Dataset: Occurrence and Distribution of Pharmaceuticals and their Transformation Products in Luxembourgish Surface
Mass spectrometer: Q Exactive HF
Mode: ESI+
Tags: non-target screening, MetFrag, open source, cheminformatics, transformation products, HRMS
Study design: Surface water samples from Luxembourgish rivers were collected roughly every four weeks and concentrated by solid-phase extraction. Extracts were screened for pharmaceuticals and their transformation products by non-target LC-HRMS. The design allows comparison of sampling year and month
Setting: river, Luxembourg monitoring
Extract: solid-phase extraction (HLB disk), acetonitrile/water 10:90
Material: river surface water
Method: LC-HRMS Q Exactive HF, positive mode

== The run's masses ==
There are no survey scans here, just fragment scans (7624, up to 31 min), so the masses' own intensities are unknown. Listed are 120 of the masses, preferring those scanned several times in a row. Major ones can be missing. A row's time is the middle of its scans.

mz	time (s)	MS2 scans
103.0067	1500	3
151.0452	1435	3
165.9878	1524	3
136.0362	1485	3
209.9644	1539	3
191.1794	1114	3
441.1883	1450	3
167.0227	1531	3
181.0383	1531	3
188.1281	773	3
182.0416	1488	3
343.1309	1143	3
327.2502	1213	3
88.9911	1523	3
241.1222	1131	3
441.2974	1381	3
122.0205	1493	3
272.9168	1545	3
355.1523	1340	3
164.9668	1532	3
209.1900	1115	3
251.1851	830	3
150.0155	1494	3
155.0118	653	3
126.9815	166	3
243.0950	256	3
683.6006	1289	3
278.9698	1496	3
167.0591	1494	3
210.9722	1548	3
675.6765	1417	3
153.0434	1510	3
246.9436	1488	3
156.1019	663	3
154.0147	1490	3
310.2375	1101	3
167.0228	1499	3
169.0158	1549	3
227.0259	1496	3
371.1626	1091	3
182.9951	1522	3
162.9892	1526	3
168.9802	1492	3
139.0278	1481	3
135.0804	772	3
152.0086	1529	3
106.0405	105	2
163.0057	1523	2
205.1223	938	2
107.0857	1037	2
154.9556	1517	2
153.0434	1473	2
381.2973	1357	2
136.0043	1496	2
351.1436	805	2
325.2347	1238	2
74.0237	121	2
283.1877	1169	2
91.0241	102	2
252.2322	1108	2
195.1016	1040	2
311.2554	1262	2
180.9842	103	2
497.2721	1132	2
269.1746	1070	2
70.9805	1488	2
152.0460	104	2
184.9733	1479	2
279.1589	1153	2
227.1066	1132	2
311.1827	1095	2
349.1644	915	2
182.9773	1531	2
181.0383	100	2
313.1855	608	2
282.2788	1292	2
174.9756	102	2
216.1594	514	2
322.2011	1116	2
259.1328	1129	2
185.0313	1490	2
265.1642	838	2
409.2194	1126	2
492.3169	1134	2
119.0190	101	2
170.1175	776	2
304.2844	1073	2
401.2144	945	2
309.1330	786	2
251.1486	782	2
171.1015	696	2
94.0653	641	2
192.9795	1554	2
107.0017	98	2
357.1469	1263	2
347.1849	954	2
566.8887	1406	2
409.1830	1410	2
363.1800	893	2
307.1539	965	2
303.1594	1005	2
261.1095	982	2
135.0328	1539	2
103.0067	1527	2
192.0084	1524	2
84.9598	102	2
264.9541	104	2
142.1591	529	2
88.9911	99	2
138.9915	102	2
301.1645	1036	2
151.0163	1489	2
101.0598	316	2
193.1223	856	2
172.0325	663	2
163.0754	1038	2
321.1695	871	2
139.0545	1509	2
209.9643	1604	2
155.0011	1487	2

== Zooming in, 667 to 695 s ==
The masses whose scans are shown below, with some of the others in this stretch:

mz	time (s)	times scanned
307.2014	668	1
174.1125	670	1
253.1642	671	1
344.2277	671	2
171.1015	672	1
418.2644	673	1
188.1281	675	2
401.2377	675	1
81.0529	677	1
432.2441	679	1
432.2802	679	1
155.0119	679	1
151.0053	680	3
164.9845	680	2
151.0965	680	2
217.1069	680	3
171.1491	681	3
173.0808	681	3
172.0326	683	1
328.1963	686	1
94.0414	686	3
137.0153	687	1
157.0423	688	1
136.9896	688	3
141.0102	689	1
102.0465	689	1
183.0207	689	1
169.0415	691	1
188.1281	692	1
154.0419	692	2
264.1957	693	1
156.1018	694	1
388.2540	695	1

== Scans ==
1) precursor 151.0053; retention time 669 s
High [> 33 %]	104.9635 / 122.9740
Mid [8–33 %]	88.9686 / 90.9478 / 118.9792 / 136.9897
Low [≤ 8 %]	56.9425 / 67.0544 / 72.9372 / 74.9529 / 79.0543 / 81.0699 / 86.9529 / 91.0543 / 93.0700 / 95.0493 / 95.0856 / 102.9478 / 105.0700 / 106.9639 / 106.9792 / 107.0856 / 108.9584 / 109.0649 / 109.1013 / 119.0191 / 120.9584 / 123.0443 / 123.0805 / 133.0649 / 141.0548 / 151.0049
Reads as inorganic or metal-containing ion. Confidence 0.80.

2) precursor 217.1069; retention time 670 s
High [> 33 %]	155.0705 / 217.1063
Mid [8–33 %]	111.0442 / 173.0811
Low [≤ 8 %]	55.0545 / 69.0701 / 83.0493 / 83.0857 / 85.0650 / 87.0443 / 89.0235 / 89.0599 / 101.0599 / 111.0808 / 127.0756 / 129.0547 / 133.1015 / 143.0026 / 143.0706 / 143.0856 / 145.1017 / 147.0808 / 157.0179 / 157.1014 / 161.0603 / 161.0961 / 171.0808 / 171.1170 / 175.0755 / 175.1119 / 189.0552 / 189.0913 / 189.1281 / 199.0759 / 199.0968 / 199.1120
[M+H]+ of C10H16O5; a weak lead is Lactone G (AA-DEG), O=C1CCCCC(=O)OCCOCCO1 or something close to it. Confidence 0.60.
Annotated peaks:
  55.0545 C4H7+ (loss of C6H10O5)
  83.0493 C5H7O+ (loss of C5H10O4)
  83.0857 C6H11+ (loss of C4H6O5)
  85.0650 C5H9O+ (loss of C5H8O4)
  87.0443 C4H7O2+ (loss of C6H10O3)
  101.0599 C5H9O2+ (loss of C5H8O3)
  111.0442 C6H7O2+ (loss of C4H10O3)
  129.0547 C6H9O3+ (loss of C4H8O2)
  155.0705 C8H11O3+ (loss of C2H6O2)
  173.0811 C8H13O4+ (loss of C2H4O)
  199.0968 C10H15O4+ (loss of H2O)
  217.1063 precursor
Possible structures for C10H16O5 [M+H]+ (probability):
  Lactone G (AA-DEG), O=C1CCCCC(=O)OCCOCCO1 45%
  other 55%

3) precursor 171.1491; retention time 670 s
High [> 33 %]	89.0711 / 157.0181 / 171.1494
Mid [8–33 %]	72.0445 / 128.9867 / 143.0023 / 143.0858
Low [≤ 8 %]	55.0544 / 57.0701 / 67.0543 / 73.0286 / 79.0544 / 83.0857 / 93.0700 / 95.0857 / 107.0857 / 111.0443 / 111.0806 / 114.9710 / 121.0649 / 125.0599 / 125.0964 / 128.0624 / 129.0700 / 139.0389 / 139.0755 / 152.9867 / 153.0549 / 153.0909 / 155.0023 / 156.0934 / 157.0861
Ion formula probably C9H19N2O+.

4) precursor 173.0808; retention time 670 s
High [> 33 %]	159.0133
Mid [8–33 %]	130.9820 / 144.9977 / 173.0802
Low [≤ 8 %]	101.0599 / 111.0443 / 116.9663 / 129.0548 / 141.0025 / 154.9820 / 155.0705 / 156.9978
Ion formula C8H13O4+; adduct and structure open. May be an in-source fragment. Much of the strong signal is not assigned to this ion.

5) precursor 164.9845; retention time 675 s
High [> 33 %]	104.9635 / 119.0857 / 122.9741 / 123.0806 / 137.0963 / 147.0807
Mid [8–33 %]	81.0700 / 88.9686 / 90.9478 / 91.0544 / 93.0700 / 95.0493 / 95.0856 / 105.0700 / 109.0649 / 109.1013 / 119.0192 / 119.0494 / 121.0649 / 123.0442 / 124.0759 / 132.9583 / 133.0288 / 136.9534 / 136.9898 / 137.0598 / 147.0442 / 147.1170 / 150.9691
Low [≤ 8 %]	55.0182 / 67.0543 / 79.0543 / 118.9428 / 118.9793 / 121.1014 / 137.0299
Likely iron adduct ion: FeC3H9O4+. A better scan would help confirm this. Confidence 0.95.

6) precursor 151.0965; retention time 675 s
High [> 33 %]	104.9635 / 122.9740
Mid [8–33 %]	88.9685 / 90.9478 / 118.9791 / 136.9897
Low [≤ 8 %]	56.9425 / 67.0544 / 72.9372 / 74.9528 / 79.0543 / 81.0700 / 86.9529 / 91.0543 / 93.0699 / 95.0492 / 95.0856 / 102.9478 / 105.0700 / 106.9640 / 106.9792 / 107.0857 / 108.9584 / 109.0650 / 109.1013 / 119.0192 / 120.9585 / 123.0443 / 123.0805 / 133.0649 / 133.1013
Likely formula C6H14O4 ([M+H]+, ion C6H15O4+). Much of the strong signal is not assigned to this ion.

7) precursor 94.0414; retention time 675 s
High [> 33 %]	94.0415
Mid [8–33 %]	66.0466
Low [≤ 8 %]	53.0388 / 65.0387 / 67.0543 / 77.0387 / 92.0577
Neutral losses: CO to 66.0466. Low-mass fragments fit 65.0387 C5H5+, 53.0388 C4H5+. No formula scored well. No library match.

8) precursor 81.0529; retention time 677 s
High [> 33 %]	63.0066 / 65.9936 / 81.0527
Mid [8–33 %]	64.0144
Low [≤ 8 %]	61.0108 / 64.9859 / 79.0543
Ion formula probably C5H6N+. The selected precursor is its M+1 isotope peak.

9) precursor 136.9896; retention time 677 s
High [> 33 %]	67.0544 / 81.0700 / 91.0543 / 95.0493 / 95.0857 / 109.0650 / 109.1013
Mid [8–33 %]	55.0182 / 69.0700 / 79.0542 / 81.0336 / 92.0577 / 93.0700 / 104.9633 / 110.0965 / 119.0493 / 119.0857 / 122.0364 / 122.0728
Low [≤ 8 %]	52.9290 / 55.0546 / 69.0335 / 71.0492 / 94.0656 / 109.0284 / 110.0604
Neutral losses: CH4O to 104.9633. Low-mass fragments fit 55.0182 C3H3O+. No formula scored well. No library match.

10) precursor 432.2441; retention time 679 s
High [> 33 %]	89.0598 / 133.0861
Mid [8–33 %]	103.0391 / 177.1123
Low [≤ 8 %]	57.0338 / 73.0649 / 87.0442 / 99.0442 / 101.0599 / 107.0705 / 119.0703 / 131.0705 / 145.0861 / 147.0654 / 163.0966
Likely formula C17H34O11 ([M+NH4]+, ion C17H38NO11+). Confidence 0.95.
Annotated peaks:
  87.0442 C4H7O2+
  89.0598 C4H9O2+
  101.0599 C5H9O2+
  103.0391 C4H7O3+
  133.0861 C6H13O3+
  145.0861 C7H13O3+
  177.1123 C8H17O4+

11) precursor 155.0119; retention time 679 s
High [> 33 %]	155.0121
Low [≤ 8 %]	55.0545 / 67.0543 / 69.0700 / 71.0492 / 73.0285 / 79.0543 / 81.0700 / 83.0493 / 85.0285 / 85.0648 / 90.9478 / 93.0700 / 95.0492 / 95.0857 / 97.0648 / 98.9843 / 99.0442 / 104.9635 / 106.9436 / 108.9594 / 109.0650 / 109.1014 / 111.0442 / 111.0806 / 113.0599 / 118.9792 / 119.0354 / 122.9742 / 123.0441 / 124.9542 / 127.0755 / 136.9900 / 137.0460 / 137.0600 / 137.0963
Likely iron adduct ion: FeCH11N2O3+. Confidence 0.97.

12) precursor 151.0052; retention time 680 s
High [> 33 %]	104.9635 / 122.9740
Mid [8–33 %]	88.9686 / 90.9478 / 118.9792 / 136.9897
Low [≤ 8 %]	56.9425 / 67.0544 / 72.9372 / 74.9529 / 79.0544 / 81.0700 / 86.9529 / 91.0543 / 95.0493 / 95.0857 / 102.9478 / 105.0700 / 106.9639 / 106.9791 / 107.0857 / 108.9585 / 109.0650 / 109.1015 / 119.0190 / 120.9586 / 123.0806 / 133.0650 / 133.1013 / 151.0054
Reads as inorganic or metal-containing ion. Confidence 0.80.

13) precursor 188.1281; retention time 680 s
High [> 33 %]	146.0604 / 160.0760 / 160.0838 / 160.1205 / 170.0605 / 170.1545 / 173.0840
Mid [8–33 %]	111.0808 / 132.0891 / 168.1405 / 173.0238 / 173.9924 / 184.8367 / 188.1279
Ion formula C9H18NO3+; adduct and structure open. A better scan would help confirm this.

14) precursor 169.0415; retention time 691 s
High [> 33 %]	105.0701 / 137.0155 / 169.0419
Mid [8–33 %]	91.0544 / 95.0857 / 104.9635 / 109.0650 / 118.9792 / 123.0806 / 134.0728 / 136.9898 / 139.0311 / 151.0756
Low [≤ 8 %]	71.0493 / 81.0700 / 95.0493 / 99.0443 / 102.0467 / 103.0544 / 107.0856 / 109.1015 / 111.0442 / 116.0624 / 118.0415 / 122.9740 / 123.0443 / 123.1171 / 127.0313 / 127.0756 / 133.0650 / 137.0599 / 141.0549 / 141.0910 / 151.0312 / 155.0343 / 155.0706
Ion formula C9H10ClO+; adduct and structure open. Confidence 0.99.
Annotated peaks:
  71.0493 C4H7O+ (loss of C5H3Cl)
  81.0700 C6H9+ (loss of C3HClO)
  91.0544 C7H7+ (loss of C2H3ClO)
  95.0493 C6H7O+ (loss of C3H3Cl)
  103.0544 C8H7+ (loss of CH3ClO)
  105.0701 C8H9+ (loss of CHClO)
  109.0650 C7H9O+ (loss of C2HCl)
  127.0313 C7H8Cl+ (loss of C2H2O)
  133.0650 C9H9O+ (loss of HCl)
  134.0728 C9H10O+•
  137.0155 C8H6Cl+ (loss of CH4O)
  139.0311 C8H8Cl+ (loss of CH2O)
  151.0312 C9H8Cl+ (loss of H2O)
  169.0419 precursor
Possible structures for C9H11ClO2 [M+H-H2O]+ (probability):
  1-(4-chlorophenyl)-2-methoxyethanol, COCC(O)c1ccc(Cl)cc1 10%
  other 90%

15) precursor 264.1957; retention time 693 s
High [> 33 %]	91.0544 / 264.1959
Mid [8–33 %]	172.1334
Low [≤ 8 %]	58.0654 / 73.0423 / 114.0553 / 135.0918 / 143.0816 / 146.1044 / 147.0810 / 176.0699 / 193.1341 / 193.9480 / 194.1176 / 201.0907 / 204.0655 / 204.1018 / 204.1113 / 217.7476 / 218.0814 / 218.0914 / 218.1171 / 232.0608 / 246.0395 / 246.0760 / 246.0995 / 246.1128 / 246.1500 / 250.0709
Likely formula C16H26NO2 ([M]+, ion C16H26NO2+). A better scan would help confirm this. Confidence 0.85.
Annotated peaks:
  58.0654 C3H8N+
  91.0544 C7H7+ (loss of C9H19NO2)
  172.1334 C9H18NO2+ (loss of C7H8)
  264.1959 precursor
Possible structures for C16H26NO2 [M]+ (probability):
  C[N+](C)(CCCCCCC(=O)O)Cc1ccccc1 (in silico) 17%
  other 83%

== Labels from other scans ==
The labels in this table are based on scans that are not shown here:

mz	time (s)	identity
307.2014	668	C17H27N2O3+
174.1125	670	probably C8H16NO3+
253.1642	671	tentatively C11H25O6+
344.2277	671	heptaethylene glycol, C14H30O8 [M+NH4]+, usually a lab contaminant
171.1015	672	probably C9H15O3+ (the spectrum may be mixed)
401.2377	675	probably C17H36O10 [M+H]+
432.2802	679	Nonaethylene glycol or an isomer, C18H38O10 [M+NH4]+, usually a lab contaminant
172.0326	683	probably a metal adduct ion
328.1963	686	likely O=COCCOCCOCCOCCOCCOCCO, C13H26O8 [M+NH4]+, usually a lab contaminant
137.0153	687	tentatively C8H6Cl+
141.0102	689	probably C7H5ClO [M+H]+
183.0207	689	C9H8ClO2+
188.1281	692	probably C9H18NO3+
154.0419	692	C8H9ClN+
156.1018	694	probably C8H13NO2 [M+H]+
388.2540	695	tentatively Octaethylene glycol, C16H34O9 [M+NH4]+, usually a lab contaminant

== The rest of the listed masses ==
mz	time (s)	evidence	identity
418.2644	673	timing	probably [M+NH4]+ of the molecule that gives 401.2377 (C17H36O10)
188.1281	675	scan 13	probably C9H18NO3+
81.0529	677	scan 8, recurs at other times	perhaps an isotope peak of C5H6N+ (perhaps background, or a peak's tail)
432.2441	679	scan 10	probably C17H34O11 [M+NH4]+
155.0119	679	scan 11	probably an iron adduct ion
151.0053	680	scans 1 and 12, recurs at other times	probably an inorganic or metal-containing ion (perhaps background, or a peak's tail)
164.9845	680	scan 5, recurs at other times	probably an iron adduct ion (perhaps background, or a peak's tail)
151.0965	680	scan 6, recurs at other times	probably C6H14O4 [M+H]+ (the spectrum may be mixed) (perhaps background, or a peak's tail)
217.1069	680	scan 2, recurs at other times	tentatively Lactone G (AA-DEG) or an isomer, C10H16O5 [M+H]+, usually a lab contaminant (perhaps background, or a peak's tail)
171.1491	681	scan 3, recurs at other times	tentatively C9H19N2O+ (perhaps background, or a peak's tail)
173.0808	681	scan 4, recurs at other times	probably C8H13O4+ (the spectrum may be mixed) (perhaps background, or a peak's tail)
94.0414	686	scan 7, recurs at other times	unknown (perhaps background, or a peak's tail)
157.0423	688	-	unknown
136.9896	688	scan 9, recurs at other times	unknown (perhaps background, or a peak's tail)
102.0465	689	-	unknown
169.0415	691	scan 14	C9H10ClO+
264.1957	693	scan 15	probably C16H26NO2 [M]+

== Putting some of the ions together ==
- At 675 s, 2 masses probably come from one molecule, C17H36O10: 401.2377 [M+H]+ and 418.2644 [M+NH4]+.